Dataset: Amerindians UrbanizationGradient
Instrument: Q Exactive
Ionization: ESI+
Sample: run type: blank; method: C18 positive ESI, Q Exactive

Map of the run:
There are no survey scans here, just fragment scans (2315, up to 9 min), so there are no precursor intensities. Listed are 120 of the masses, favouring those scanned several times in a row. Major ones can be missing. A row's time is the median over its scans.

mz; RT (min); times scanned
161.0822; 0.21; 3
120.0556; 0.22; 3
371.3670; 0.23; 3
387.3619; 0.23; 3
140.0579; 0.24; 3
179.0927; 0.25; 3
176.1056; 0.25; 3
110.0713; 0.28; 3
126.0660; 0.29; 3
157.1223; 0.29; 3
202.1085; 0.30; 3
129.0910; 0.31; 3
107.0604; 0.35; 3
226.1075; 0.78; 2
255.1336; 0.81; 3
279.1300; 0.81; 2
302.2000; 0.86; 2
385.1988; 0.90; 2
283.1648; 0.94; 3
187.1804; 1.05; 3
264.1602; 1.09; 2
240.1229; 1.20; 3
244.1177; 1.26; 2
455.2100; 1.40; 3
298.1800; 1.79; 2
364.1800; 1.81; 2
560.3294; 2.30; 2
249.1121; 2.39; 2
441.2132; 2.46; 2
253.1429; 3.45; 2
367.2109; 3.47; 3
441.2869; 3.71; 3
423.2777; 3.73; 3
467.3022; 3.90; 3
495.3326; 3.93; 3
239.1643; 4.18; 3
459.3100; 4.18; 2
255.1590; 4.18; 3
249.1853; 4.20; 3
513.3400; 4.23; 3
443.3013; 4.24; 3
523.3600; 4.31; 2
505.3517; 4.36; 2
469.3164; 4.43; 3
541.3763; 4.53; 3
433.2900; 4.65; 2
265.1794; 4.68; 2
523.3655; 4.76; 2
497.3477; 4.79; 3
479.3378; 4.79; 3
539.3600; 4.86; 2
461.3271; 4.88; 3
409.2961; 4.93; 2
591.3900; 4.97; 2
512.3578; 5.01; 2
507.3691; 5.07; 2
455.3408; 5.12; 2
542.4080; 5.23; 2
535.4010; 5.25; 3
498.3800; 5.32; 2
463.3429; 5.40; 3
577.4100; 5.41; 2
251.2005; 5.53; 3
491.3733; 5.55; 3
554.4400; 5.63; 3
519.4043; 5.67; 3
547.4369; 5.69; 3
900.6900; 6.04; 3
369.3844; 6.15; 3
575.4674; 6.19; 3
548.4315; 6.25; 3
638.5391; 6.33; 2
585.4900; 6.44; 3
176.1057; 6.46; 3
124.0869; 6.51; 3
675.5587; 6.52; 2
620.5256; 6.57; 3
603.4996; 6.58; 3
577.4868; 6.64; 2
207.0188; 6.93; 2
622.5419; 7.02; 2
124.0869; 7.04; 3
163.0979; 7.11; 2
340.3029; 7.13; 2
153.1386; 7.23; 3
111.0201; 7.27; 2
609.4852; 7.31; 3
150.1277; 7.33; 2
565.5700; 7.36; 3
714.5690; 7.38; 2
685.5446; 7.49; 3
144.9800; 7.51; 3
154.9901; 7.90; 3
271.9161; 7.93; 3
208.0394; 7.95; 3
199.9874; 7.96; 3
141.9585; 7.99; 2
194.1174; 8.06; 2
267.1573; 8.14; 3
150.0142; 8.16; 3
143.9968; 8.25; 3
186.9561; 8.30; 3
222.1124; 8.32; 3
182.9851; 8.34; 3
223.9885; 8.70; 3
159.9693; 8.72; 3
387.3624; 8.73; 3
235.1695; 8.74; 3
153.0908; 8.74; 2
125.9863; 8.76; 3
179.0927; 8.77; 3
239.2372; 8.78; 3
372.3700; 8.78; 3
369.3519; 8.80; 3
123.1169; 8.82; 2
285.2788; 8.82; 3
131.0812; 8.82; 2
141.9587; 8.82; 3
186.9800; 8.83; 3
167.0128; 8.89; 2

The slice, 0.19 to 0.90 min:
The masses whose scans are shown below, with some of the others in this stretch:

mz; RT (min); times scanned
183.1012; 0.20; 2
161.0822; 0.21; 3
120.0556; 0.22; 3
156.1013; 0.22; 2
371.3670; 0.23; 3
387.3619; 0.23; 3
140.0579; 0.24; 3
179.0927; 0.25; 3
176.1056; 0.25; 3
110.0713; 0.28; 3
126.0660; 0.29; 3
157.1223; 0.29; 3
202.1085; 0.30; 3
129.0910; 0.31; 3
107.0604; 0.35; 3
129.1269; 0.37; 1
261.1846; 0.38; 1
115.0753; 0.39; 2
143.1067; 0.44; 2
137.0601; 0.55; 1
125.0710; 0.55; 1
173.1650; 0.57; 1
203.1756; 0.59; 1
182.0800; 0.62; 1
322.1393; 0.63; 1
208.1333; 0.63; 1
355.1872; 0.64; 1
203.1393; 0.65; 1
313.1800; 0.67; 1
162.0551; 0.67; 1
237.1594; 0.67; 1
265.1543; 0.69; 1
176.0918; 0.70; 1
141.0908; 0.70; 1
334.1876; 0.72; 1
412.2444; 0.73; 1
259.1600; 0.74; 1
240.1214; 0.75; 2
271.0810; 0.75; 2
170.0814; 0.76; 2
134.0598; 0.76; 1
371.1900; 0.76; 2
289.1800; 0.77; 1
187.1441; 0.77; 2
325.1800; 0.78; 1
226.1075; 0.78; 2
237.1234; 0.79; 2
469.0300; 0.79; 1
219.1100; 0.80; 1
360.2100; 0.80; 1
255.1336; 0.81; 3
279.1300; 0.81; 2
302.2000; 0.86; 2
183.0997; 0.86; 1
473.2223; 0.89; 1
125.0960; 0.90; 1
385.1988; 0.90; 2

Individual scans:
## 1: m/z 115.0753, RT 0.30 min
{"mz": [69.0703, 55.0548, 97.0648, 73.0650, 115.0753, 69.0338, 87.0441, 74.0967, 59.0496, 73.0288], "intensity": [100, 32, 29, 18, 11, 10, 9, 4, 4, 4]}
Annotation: C6H11O2+; most likely C6H10O2 as [M+H]+. No structure assigned.
Peak formulas, by exact mass:
- m/z 115.0753 C6H11O2+ precursor
- m/z 97.0648 C6H9O+ (loss of H2O)
- m/z 87.0441 C4H7O2+ (loss of C2H4)
- m/z 73.0650 C4H9O+ (loss of C2H2O)
- m/z 73.0288 C3H5O2+ (loss of C3H6)
- m/z 69.0703 C5H9+ (loss of CH2O2)
- m/z 69.0338 C4H5O+ (loss of C2H6O)
- m/z 59.0496 C3H7O+ (loss of C3H4O)
- m/z 55.0548 C4H7+ (loss of C2H4O2)

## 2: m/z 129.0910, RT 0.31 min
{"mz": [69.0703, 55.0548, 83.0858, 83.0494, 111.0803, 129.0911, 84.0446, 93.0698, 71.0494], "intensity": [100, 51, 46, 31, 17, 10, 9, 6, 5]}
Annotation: C7H13O2+; most likely C7H12O2 as [M+H]+. No structure assigned.
Peak formulas, by exact mass:
- m/z 129.0911 C7H13O2+ precursor
- m/z 111.0803 C7H11O+ (loss of H2O)
- m/z 93.0698 C7H9+ (loss of 2 H2O)
- m/z 83.0858 C6H11+ (loss of CH2O2)
- m/z 83.0494 C5H7O+ (loss of C2H6O)
- m/z 71.0494 C4H7O+ (loss of C3H6O)
- m/z 69.0703 C5H9+ (loss of C2H4O2)
- m/z 55.0548 C4H7+ (loss of C3H6O2)

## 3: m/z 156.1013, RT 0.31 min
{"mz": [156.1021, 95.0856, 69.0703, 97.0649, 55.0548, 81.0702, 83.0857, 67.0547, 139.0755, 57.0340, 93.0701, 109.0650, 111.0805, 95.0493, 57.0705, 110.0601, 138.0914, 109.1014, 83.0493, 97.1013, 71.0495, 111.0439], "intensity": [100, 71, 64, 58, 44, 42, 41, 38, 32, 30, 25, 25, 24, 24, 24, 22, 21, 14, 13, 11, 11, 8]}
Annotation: The ion is C8H14NO2+.
Peak formulas, by exact mass:
- m/z 156.1021 C8H14NO2+ precursor
- m/z 139.0755 C8H11O2+ (loss of NH3)
- m/z 138.0914 C8H12NO+ (loss of H2O)
- m/z 111.0805 C7H11O+ (loss of CH3NO)
- m/z 111.0439 C6H7O2+ (loss of C2H7N)
- m/z 110.0601 C6H8NO+ (loss of C2H6O)
- m/z 109.0650 C7H9O+ (loss of CH5NO)
- m/z 97.1013 C7H13+ (loss of CHNO2)
- m/z 97.0649 C6H9O+ (loss of C2H5NO)
- m/z 95.0856 C7H11+ (loss of CH3NO2)
- m/z 95.0493 C6H7O+ (loss of C2H7NO)
- m/z 93.0701 C7H9+ (loss of CH5NO2)
- m/z 83.0857 C6H11+ (loss of C2H3NO2)
- m/z 83.0493 C5H7O+ (loss of C3H7NO)
- m/z 81.0702 C6H9+ (loss of C2H5NO2)
- m/z 71.0495 C4H7O+ (loss of C4H7NO)
- m/z 69.0703 C5H9+ (loss of C3H5NO2)
- m/z 67.0547 C5H7+ (loss of C3H7NO2)
- m/z 57.0705 C4H9+ (loss of C4H5NO2)
- m/z 57.0340 C3H5O+ (loss of C5H9NO)
- m/z 55.0548 C4H7+

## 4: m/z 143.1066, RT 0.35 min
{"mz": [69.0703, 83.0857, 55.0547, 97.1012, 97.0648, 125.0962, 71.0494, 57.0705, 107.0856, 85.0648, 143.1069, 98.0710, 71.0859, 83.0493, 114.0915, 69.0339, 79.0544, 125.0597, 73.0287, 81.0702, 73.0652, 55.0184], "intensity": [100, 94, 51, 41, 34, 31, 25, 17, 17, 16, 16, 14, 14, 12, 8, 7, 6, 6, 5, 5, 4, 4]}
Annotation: C8H15O2+; most likely C8H14O2 as [M+H]+. No structure assigned.
Peak formulas, by exact mass:
- m/z 143.1069 C8H15O2+ precursor
- m/z 125.0962 C8H13O+ (loss of H2O)
- m/z 107.0856 C8H11+ (loss of 2 H2O)
- m/z 97.1012 C7H13+ (loss of CH2O2)
- m/z 97.0648 C6H9O+ (loss of C2H6O)
- m/z 85.0648 C5H9O+ (loss of C3H6O)
- m/z 83.0857 C6H11+ (loss of C2H4O2)
- m/z 83.0493 C5H7O+ (loss of C3H8O)
- m/z 81.0702 C6H9+ (loss of C2H6O2)
- m/z 79.0544 C6H7+
- m/z 73.0652 C4H9O+ (loss of C4H6O)
- m/z 73.0287 C3H5O2+ (loss of C5H10)
- m/z 71.0859 C5H11+ (loss of C3H4O2)
- m/z 71.0494 C4H7O+ (loss of C4H8O)
- m/z 69.0703 C5H9+ (loss of C3H6O2)
- m/z 69.0339 C4H5O+ (loss of C4H10O)
- m/z 57.0705 C4H9+ (loss of C4H6O2)
- m/z 55.0547 C4H7+ (loss of C4H8O2)
- m/z 55.0184 C3H3O+ (loss of C5H12O)
Candidates for C8H14O2 [M+H]+, with the chance of each:
- CCCC1CCCC(=O)O1 (10%)
- not listed (90%)

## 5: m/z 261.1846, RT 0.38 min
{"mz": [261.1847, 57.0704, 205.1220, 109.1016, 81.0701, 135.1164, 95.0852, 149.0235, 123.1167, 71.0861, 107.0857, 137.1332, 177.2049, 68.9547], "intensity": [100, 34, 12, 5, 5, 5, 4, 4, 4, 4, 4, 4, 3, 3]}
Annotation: The ion is C17H25O2+.
Peak formulas, by exact mass:
- m/z 261.1847 C17H25O2+ precursor
- m/z 205.1220 C13H17O2+ (loss of C4H8)
- m/z 137.1332 C10H17+
- m/z 135.1164 C10H15+
- m/z 123.1167 C9H15+
- m/z 109.1016 C8H13+
- m/z 107.0857 C8H11+
- m/z 95.0852 C7H11+
- m/z 81.0701 C6H9+
- m/z 71.0861 C5H11+
- m/z 57.0704 C4H9+
Candidates for C17H24O2 [M+H]+, with the chance of each:
- 1-(3,5-ditert-butyl-4-hydroxyphenyl)prop-2-en-1-one, C=CC(=O)c1cc(C(C)(C)C)c(O)c(C(C)(C)C)c1 (8%)
- 6,8-ditert-butyl-3,4-dihydrochromen-2-one, CC(C)(C)c1cc2c(c(C(C)(C)C)c1)OC(=O)CC2 (3%)
- CC(=O)c1cc(C(C)(C)C)c(C=O)c(C(C)(C)C)c1 (in silico) (3%)
- not listed (86%)

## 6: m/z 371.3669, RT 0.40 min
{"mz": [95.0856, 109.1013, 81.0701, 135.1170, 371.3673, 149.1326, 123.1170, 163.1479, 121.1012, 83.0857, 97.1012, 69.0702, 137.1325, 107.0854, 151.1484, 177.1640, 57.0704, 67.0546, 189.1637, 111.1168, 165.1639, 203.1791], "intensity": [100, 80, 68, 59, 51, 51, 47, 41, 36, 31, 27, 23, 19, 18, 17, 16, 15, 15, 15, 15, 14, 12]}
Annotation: The ion is C27H47+. Likely class: Steroids and steroid derivatives.
Peak formulas, by exact mass:
- m/z 371.3673 C27H47+ precursor
- m/z 203.1791 C15H23+
- m/z 189.1637 C14H21+
- m/z 177.1640 C13H21+
- m/z 165.1639 C12H21+
- m/z 163.1479 C12H19+
- m/z 151.1484 C11H19+
- m/z 149.1326 C11H17+
- m/z 137.1325 C10H17+
- m/z 135.1170 C10H15+
- m/z 123.1170 C9H15+
- m/z 111.1168 C8H15+
- m/z 109.1013 C8H13+
- m/z 107.0854 C8H11+
- m/z 97.1012 C7H13+
- m/z 95.0856 C7H11+
- m/z 83.0857 C6H11+
- m/z 81.0701 C6H9+
- m/z 69.0702 C5H9+
- m/z 67.0546 C5H7+
- m/z 57.0704 C4H9+

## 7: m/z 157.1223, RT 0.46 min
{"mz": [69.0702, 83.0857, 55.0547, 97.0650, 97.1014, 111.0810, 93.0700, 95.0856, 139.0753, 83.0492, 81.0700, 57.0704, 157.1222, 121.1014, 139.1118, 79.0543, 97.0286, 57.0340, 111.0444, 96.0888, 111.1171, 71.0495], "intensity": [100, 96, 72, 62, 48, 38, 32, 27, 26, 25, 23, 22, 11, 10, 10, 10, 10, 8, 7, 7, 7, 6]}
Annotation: C9H17O2+; most likely C9H16O2 as [M+H]+. No structure assigned. Likely class: Lactones.
Peak formulas, by exact mass:
- m/z 157.1222 C9H17O2+ precursor
- m/z 139.1118 C9H15O+ (loss of H2O)
- m/z 111.1171 C8H15+ (loss of CH2O2)
- m/z 111.0810 C7H11O+ (loss of C2H6O)
- m/z 97.1014 C7H13+ (loss of C2H4O2)
- m/z 97.0650 C6H9O+ (loss of C3H8O)
- m/z 95.0856 C7H11+ (loss of C2H6O2)
- m/z 93.0700 C7H9+
- m/z 83.0857 C6H11+ (loss of C3H6O2)
- m/z 83.0492 C5H7O+ (loss of C4H10O)
- m/z 81.0700 C6H9+ (loss of C3H8O2)
- m/z 79.0543 C6H7+
- m/z 71.0495 C4H7O+ (loss of C5H10O)
- m/z 69.0702 C5H9+ (loss of C4H8O2)
- m/z 57.0704 C4H9+
- m/z 57.0340 C3H5O+
- m/z 55.0547 C4H7+
Candidates for C9H16O2 [M+H]+, with the chance of each:
- Hept-trans-2-en-1-yl acetate, CCCCC=CCOC(C)=O (7%)
- hex-2-en-1-yl propanoate, CCCC=CCOC(=O)CC (6%)
- Delta-nonalactone, CCCCC1CCCC(=O)O1 (4%)
- Allyl hexanoate, C=CCOC(=O)CCCCC (3%)
- not listed (80%)

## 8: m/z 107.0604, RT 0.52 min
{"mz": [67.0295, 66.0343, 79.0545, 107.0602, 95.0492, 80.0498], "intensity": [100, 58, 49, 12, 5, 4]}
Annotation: The ion is C6H7N2+.
Peak formulas, by exact mass:
- m/z 107.0602 C6H7N2+ precursor
- m/z 80.0498 C5H6N+ (loss of HCN)
- m/z 67.0295 C3H3N2+ (loss of C3H4)
- m/z 66.0343 C4H4N+ (loss of C2H3N)

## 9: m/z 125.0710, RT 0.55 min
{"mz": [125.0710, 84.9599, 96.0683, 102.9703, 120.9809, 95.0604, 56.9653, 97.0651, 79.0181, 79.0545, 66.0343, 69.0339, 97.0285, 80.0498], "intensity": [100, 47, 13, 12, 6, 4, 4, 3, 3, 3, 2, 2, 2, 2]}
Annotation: Best ion formula, uncertain: C6H9N2O+. The call may need more than this one scan.

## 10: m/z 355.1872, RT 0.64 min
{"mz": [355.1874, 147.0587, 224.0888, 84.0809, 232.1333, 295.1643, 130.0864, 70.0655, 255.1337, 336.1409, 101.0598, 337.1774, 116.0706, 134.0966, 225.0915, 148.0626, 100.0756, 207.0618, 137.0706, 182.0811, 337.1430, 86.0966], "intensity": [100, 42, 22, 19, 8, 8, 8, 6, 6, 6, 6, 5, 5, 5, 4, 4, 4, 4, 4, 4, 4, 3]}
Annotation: Neutral losses: H2O to 337.1774. Small ions: 134.0966 C9H12N+, 116.0706 C5H10NO2+, 86.0966 C5H12N+, 84.0809 C5H10N+, 70.0655 C4H8N+.

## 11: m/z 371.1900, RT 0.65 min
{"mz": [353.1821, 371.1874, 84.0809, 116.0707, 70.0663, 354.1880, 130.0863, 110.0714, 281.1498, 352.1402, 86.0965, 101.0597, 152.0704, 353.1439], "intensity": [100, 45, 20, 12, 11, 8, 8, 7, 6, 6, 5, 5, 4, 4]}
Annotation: Ranked ion formulas (unconfirmed): C14H28N4NaO6+ 0.24; C16H27N4O6+ 0.14. Small ions: 116.0707 C5H10NO2+, 84.0809 C5H10N+, 70.0663 C4H8N+.

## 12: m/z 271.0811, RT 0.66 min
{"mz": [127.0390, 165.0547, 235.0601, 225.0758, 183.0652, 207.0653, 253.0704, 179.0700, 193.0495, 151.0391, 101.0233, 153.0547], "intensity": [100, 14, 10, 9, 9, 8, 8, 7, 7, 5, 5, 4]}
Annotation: The ion is C12H15O7+.
Peak formulas, by exact mass:
- m/z 253.0704 C12H13O6+ (loss of H2O)
- m/z 235.0601 C12H11O5+ (loss of 2 H2O)
- m/z 225.0758 C11H13O5+ (loss of CH2O2)
- m/z 207.0653 C11H11O4+ (loss of CH2O2 + H2O)
- m/z 193.0495 C10H9O4+ (loss of C2H6O3)
- m/z 183.0652 C9H11O4+ (loss of C3H4O3)
- m/z 179.0700 C10H11O3+ (loss of C2H4O4)
- m/z 165.0547 C9H9O3+
- m/z 153.0547 C8H9O3+
- m/z 151.0391 C8H7O3+
- m/z 127.0390 C6H7O3+
- m/z 101.0233 C4H5O3+

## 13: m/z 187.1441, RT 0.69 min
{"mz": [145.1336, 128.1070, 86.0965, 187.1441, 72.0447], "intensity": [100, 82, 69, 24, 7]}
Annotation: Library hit: N-(5-acetamidopentyl)acetamide; C9H18N2O2; [M+H]+; CC(=O)NCCCCCNC(C)=O.
Peak formulas, by exact mass:
- m/z 187.1441 C9H19N2O2+ precursor
- m/z 145.1336 C7H17N2O+ (loss of C2H2O)
- m/z 128.1070 C7H14NO+ (*CCCCCNC(C)=O)
- m/z 86.0965 C5H12N+
- m/z 72.0447 C3H6NO+

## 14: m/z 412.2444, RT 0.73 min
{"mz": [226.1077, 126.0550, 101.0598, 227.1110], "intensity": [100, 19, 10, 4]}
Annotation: Ranked ion formulas (unconfirmed): C20H34N3O6+ 0.33.

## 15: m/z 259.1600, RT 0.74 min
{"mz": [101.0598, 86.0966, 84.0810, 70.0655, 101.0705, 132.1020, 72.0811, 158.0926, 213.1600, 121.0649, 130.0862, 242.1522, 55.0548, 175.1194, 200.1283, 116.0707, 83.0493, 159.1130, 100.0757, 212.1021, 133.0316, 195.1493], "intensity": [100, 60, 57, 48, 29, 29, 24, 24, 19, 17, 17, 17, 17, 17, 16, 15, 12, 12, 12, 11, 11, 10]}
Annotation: Small ions: 101.0705 C4H9N2O+, 86.0966 C5H12N+, 84.0810 C5H10N+, 72.0811 C4H10N+, 70.0655 C4H8N+, 55.0548 C4H7+.

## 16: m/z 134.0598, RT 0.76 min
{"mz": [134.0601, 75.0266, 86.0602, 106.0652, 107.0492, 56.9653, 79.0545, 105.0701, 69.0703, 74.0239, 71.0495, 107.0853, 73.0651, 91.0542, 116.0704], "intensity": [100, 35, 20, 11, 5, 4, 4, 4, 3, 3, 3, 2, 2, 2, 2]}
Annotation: The ion is C8H8NO+.

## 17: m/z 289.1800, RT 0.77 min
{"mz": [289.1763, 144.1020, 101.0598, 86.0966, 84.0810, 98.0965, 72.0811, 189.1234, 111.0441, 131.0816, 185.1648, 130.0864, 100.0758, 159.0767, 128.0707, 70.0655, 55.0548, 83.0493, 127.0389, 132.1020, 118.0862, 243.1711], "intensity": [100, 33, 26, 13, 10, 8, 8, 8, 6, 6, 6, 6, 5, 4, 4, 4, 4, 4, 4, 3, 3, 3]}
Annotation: Small ions: 98.0965 C6H12N+, 86.0966 C5H12N+, 84.0810 C5H10N+, 72.0811 C4H10N+, 70.0655 C4H8N+, 55.0548 C4H7+.

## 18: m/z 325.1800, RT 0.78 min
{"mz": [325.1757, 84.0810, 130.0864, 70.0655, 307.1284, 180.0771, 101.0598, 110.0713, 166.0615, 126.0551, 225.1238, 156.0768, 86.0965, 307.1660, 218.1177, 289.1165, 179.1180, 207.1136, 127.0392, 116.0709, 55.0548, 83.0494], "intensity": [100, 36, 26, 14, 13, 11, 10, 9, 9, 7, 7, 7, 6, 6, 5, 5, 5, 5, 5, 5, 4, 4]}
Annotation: Small ions: 116.0709 C5H10NO2+, 86.0965 C5H12N+, 84.0810 C5H10N+, 70.0655 C4H8N+, 55.0548 C4H7+.

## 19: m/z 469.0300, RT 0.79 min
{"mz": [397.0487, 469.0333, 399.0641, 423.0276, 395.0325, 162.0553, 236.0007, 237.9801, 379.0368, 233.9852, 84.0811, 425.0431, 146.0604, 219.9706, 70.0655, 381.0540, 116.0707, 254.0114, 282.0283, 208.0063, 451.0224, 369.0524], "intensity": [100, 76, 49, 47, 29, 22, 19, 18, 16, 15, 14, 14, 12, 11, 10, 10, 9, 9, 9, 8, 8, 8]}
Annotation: Small ions: 116.0707 C5H10NO2+, 84.0811 C5H10N+, 70.0655 C4H8N+.

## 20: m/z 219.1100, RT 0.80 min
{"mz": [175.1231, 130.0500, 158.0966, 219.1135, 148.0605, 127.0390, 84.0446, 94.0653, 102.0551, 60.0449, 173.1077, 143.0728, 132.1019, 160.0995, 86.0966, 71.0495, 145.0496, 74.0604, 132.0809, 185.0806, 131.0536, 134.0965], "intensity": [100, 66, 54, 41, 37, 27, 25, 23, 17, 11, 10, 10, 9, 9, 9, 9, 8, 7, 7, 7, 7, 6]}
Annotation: C12H15N2O2+; most likely C12H14N2O2 as [M+H]+. No structure assigned.
Peak formulas, by exact mass:
- m/z 219.1135 C12H15N2O2+ precursor
- m/z 175.1231 C11H15N2+ (loss of CO2)
- m/z 173.1077 C11H13N2+ (loss of CH2O2)
- m/z 158.0966 C11H12N+ (loss of CH3NO2)
- m/z 134.0965 C9H12N+ (loss of C3H3NO2)
- m/z 132.0809 C9H10N+ (loss of C3H5NO2)
- m/z 102.0551 C4H8NO2+
- m/z 94.0653 C6H8N+
- m/z 84.0446 C4H6NO+
- m/z 74.0604 C3H8NO+
- m/z 71.0495 C4H7O+
- m/z 60.0449 C2H6NO+

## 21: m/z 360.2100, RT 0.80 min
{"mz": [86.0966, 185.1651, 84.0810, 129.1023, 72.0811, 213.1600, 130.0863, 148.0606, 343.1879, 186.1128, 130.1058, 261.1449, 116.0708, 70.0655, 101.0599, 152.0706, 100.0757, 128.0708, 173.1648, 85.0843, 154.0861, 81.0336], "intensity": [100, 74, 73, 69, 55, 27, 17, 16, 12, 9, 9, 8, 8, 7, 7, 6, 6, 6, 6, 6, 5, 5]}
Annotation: C16H30N3O6+; most likely C16H29N3O6 as [M+H]+. No structure assigned. Likely class: Polypeptides.
Peak formulas, by exact mass:
- m/z 343.1879 C16H27N2O6+ (loss of NH3)
- m/z 261.1449 C11H21N2O5+ (loss of C5H9NO)
- m/z 213.1600 C11H21N2O2+
- m/z 186.1128 C9H16NO3+
- m/z 185.1651 C10H21N2O+
- m/z 173.1648 C9H21N2O+
- m/z 154.0861 C8H12NO2+
- m/z 152.0706 C8H10NO2+
- m/z 148.0606 C5H10NO4+
- m/z 130.0863 C6H12NO2+
- m/z 129.1023 C6H13N2O+
- m/z 128.0708 C6H10NO2+
- m/z 116.0708 C5H10NO2+
- m/z 101.0599 C5H9O2+
- m/z 100.0757 C5H10NO+
- m/z 86.0966 C5H12N+
- m/z 84.0810 C5H10N+
- m/z 81.0336 C5H5O+
- m/z 72.0811 C4H10N+
- m/z 70.0655 C4H8N+
Candidates for C16H29N3O6 [M+H]+, with the chance of each:
- Val-Ile-Glu, CCC(C)C(NC(=O)C(N)C(C)C)C(=O)NC(CCC(=O)O)C(=O)O (6%)
- Leu-Val-Glu, CC(C)CC(N)C(=O)NC(C(=O)NC(CCC(=O)O)C(=O)O)C(C)C (4%)
- Ile-Val-Glu, CCC(C)C(N)C(=O)NC(C(=O)NC(CCC(=O)O)C(=O)O)C(C)C (4%)
- not listed (86%)

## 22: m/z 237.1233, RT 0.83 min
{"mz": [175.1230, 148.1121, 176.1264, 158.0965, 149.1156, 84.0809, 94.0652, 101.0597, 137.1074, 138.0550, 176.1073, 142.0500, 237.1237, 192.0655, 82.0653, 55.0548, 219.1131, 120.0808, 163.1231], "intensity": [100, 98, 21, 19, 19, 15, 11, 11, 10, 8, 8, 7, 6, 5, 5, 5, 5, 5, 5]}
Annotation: The ion is C12H17N2O3+.
Peak formulas, by exact mass:
- m/z 237.1237 C12H17N2O3+ precursor
- m/z 219.1131 C12H15N2O2+ (loss of H2O)
- m/z 192.0655 C10H10NO3+ (loss of C2H7N)
- m/z 176.1073 C11H14NO+ (loss of CH3NO2)
- m/z 175.1230 C11H15N2+ (loss of CH2O3)
- m/z 163.1231 C10H15N2+ (loss of C2H2O3)
- m/z 158.0965 C11H12N+ (loss of CH5NO3)
- m/z 148.1121 C10H14N+ (loss of C2H3NO3)
- m/z 142.0500 C6H8NO3+ (loss of C6H9N)
- m/z 138.0550 C7H8NO2+ (loss of C5H9NO)
- m/z 137.1074 C8H13N2+
- m/z 120.0808 C8H10N+
- m/z 101.0597 C5H9O2+
- m/z 94.0652 C6H8N+
- m/z 84.0809 C5H10N+
- m/z 82.0653 C5H8N+
- m/z 55.0548 C4H7+
Candidates for C12H18N2O4 [M+H-H2O]+, with the chance of each:
- pyrraline, NC(CCCCn1c(C=O)ccc1CO)C(=O)O (25%)
- not listed (75%)

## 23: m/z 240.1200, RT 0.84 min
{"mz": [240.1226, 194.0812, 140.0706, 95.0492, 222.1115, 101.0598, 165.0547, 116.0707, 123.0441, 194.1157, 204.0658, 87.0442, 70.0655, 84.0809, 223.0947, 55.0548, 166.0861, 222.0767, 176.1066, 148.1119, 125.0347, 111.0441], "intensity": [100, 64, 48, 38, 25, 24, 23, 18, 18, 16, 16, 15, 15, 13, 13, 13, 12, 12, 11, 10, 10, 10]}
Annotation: Best ion formula, uncertain: C10H19NNaO4+. Another ion of the same compound would help confirm this.
Peak formulas, by exact mass:
- m/z 240.1226 C10H19NNaO4+ precursor
- m/z 223.0947 C10H16NaO4+ (loss of NH3)
- m/z 222.1115 C10H17NNaO3+ (loss of H2O)
- m/z 194.1157 C9H17NNaO2+ (loss of CH2O2)
- m/z 166.0861 C9H12NO2+
- m/z 148.1119 C10H14N+
- m/z 140.0706 C7H10NO2+
- m/z 123.0441 C7H7O2+
- m/z 116.0707 C5H10NO2+
- m/z 111.0441 C6H7O2+
- m/z 101.0598 C5H9O2+
- m/z 95.0492 C6H7O+
- m/z 87.0442 C4H7O2+
- m/z 84.0809 C5H10N+
- m/z 70.0655 C4H8N+
- m/z 55.0548 C4H7+

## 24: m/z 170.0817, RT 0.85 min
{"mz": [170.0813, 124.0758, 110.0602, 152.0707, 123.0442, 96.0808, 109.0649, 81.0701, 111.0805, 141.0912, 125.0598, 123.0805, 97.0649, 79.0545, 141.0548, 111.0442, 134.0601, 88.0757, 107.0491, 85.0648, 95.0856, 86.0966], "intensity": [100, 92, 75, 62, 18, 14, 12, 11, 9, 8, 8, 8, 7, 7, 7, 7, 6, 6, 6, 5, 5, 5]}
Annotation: The ion is C8H12NO3+.
Peak formulas, by exact mass:
- m/z 170.0813 C8H12NO3+ precursor
- m/z 152.0707 C8H10NO2+ (loss of H2O)
- m/z 141.0548 C7H9O3+ (loss of CH3N)
- m/z 134.0601 C8H8NO+ (loss of 2 H2O)
- m/z 125.0598 C7H9O2+ (loss of CH3NO)
- m/z 124.0758 C7H10NO+ (loss of CH2O2)
- m/z 123.0442 C7H7O2+ (loss of CH5NO)
- m/z 111.0805 C7H11O+ (loss of CHNO2)
- m/z 111.0442 C6H7O2+ (loss of C2H5NO)
- m/z 110.0602 C6H8NO+ (loss of C2H4O2)
- m/z 109.0649 C7H9O+ (loss of CH3NO2)
- m/z 107.0491 C7H7O+ (loss of CH5NO2)
- m/z 97.0649 C6H9O+ (loss of C2H3NO2)
- m/z 96.0808 C6H10N+ (loss of C2H2O3)
- m/z 95.0856 C7H11+ (loss of CHNO3)
- m/z 88.0757 C4H10NO+ (loss of C4H2O2)
- m/z 86.0966 C5H12N+ (loss of C3O3)
- m/z 85.0648 C5H9O+ (loss of C3H3NO2)
- m/z 81.0701 C6H9+ (loss of C2H3NO3)
- m/z 79.0545 C6H7+ (loss of C2H5NO3)

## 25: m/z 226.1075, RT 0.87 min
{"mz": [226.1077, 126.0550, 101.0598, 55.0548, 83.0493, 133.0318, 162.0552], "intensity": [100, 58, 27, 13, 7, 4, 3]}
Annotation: C11H16NO4+; most likely C11H15NO4 as [M+H]+. No structure assigned.
Peak formulas, by exact mass:
- m/z 226.1077 C11H16NO4+ precursor
- m/z 162.0552 C9H8NO2+
- m/z 126.0550 C6H8NO2+
- m/z 101.0598 C5H9O2+
- m/z 83.0493 C5H7O+
- m/z 55.0548 C4H7+
Candidates for C11H15NO4 [M+H]+, with the chance of each:
- 5-(3-hydroxy-2-methyl-4-oxo-1-pyridinyl)pentanoic acid, Cc1c(O)c(=O)ccn1CCCCC(=O)O (17%)
- Cc1cc(O)cc(=O)n1CCCCC(=O)O (in silico) (6%)
- not listed (77%)

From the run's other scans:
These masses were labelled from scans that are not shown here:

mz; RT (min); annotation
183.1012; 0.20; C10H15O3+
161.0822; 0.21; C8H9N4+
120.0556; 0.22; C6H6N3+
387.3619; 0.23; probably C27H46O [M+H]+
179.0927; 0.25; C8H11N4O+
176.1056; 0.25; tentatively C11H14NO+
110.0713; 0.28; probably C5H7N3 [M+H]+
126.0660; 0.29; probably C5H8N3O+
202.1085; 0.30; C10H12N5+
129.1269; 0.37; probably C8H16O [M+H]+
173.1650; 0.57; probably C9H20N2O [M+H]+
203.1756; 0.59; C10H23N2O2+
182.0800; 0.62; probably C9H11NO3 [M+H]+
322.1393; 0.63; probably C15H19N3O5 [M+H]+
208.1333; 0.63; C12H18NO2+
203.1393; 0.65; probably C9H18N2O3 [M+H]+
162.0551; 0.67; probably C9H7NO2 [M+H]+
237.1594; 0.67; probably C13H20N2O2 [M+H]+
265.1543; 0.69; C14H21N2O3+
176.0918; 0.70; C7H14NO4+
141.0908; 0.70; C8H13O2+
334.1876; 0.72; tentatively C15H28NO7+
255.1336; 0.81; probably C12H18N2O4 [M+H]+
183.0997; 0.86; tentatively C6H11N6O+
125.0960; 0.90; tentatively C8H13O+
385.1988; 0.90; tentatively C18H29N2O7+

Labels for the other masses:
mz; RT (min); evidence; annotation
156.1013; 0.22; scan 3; C8H14NO2+
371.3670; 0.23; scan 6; C27H47+
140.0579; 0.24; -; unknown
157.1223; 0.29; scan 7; probably C9H16O2 [M+H]+
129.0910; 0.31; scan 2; probably C7H12O2 [M+H]+
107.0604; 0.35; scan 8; C6H7N2+
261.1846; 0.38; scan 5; C17H25O2+
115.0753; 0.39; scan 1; probably C6H10O2 [M+H]+
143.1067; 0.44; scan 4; probably C8H14O2 [M+H]+
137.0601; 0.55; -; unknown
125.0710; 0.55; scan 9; tentatively C6H9N2O+
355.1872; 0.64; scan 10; unknown
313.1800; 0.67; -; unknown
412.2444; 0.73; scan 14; unknown
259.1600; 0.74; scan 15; unknown
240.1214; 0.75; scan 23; tentatively C10H19NNaO4+
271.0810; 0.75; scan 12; C12H15O7+
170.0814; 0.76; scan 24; C8H12NO3+
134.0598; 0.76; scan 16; probably C8H8NO+
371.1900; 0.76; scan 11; unknown
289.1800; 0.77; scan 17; unknown
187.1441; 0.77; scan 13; putatively N-(5-acetamidopentyl)acetamide, C9H18N2O2 [M+H]+
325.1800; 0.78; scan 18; unknown
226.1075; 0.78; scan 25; probably C11H15NO4 [M+H]+
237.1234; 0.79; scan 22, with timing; probably [M+H-H2O]+ of the molecule that gives 255.1336 (C12H18N2O4)
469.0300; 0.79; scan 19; unknown
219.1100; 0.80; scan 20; probably C12H14N2O2 [M+H]+
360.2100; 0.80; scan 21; probably C16H29N3O6 [M+H]+
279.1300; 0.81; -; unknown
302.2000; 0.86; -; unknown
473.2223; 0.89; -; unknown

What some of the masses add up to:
- At 0.81 min, 2 masses probably come from one molecule, C12H18N2O4: 255.1336 [M+H]+ and 237.1234 [M+H-H2O]+.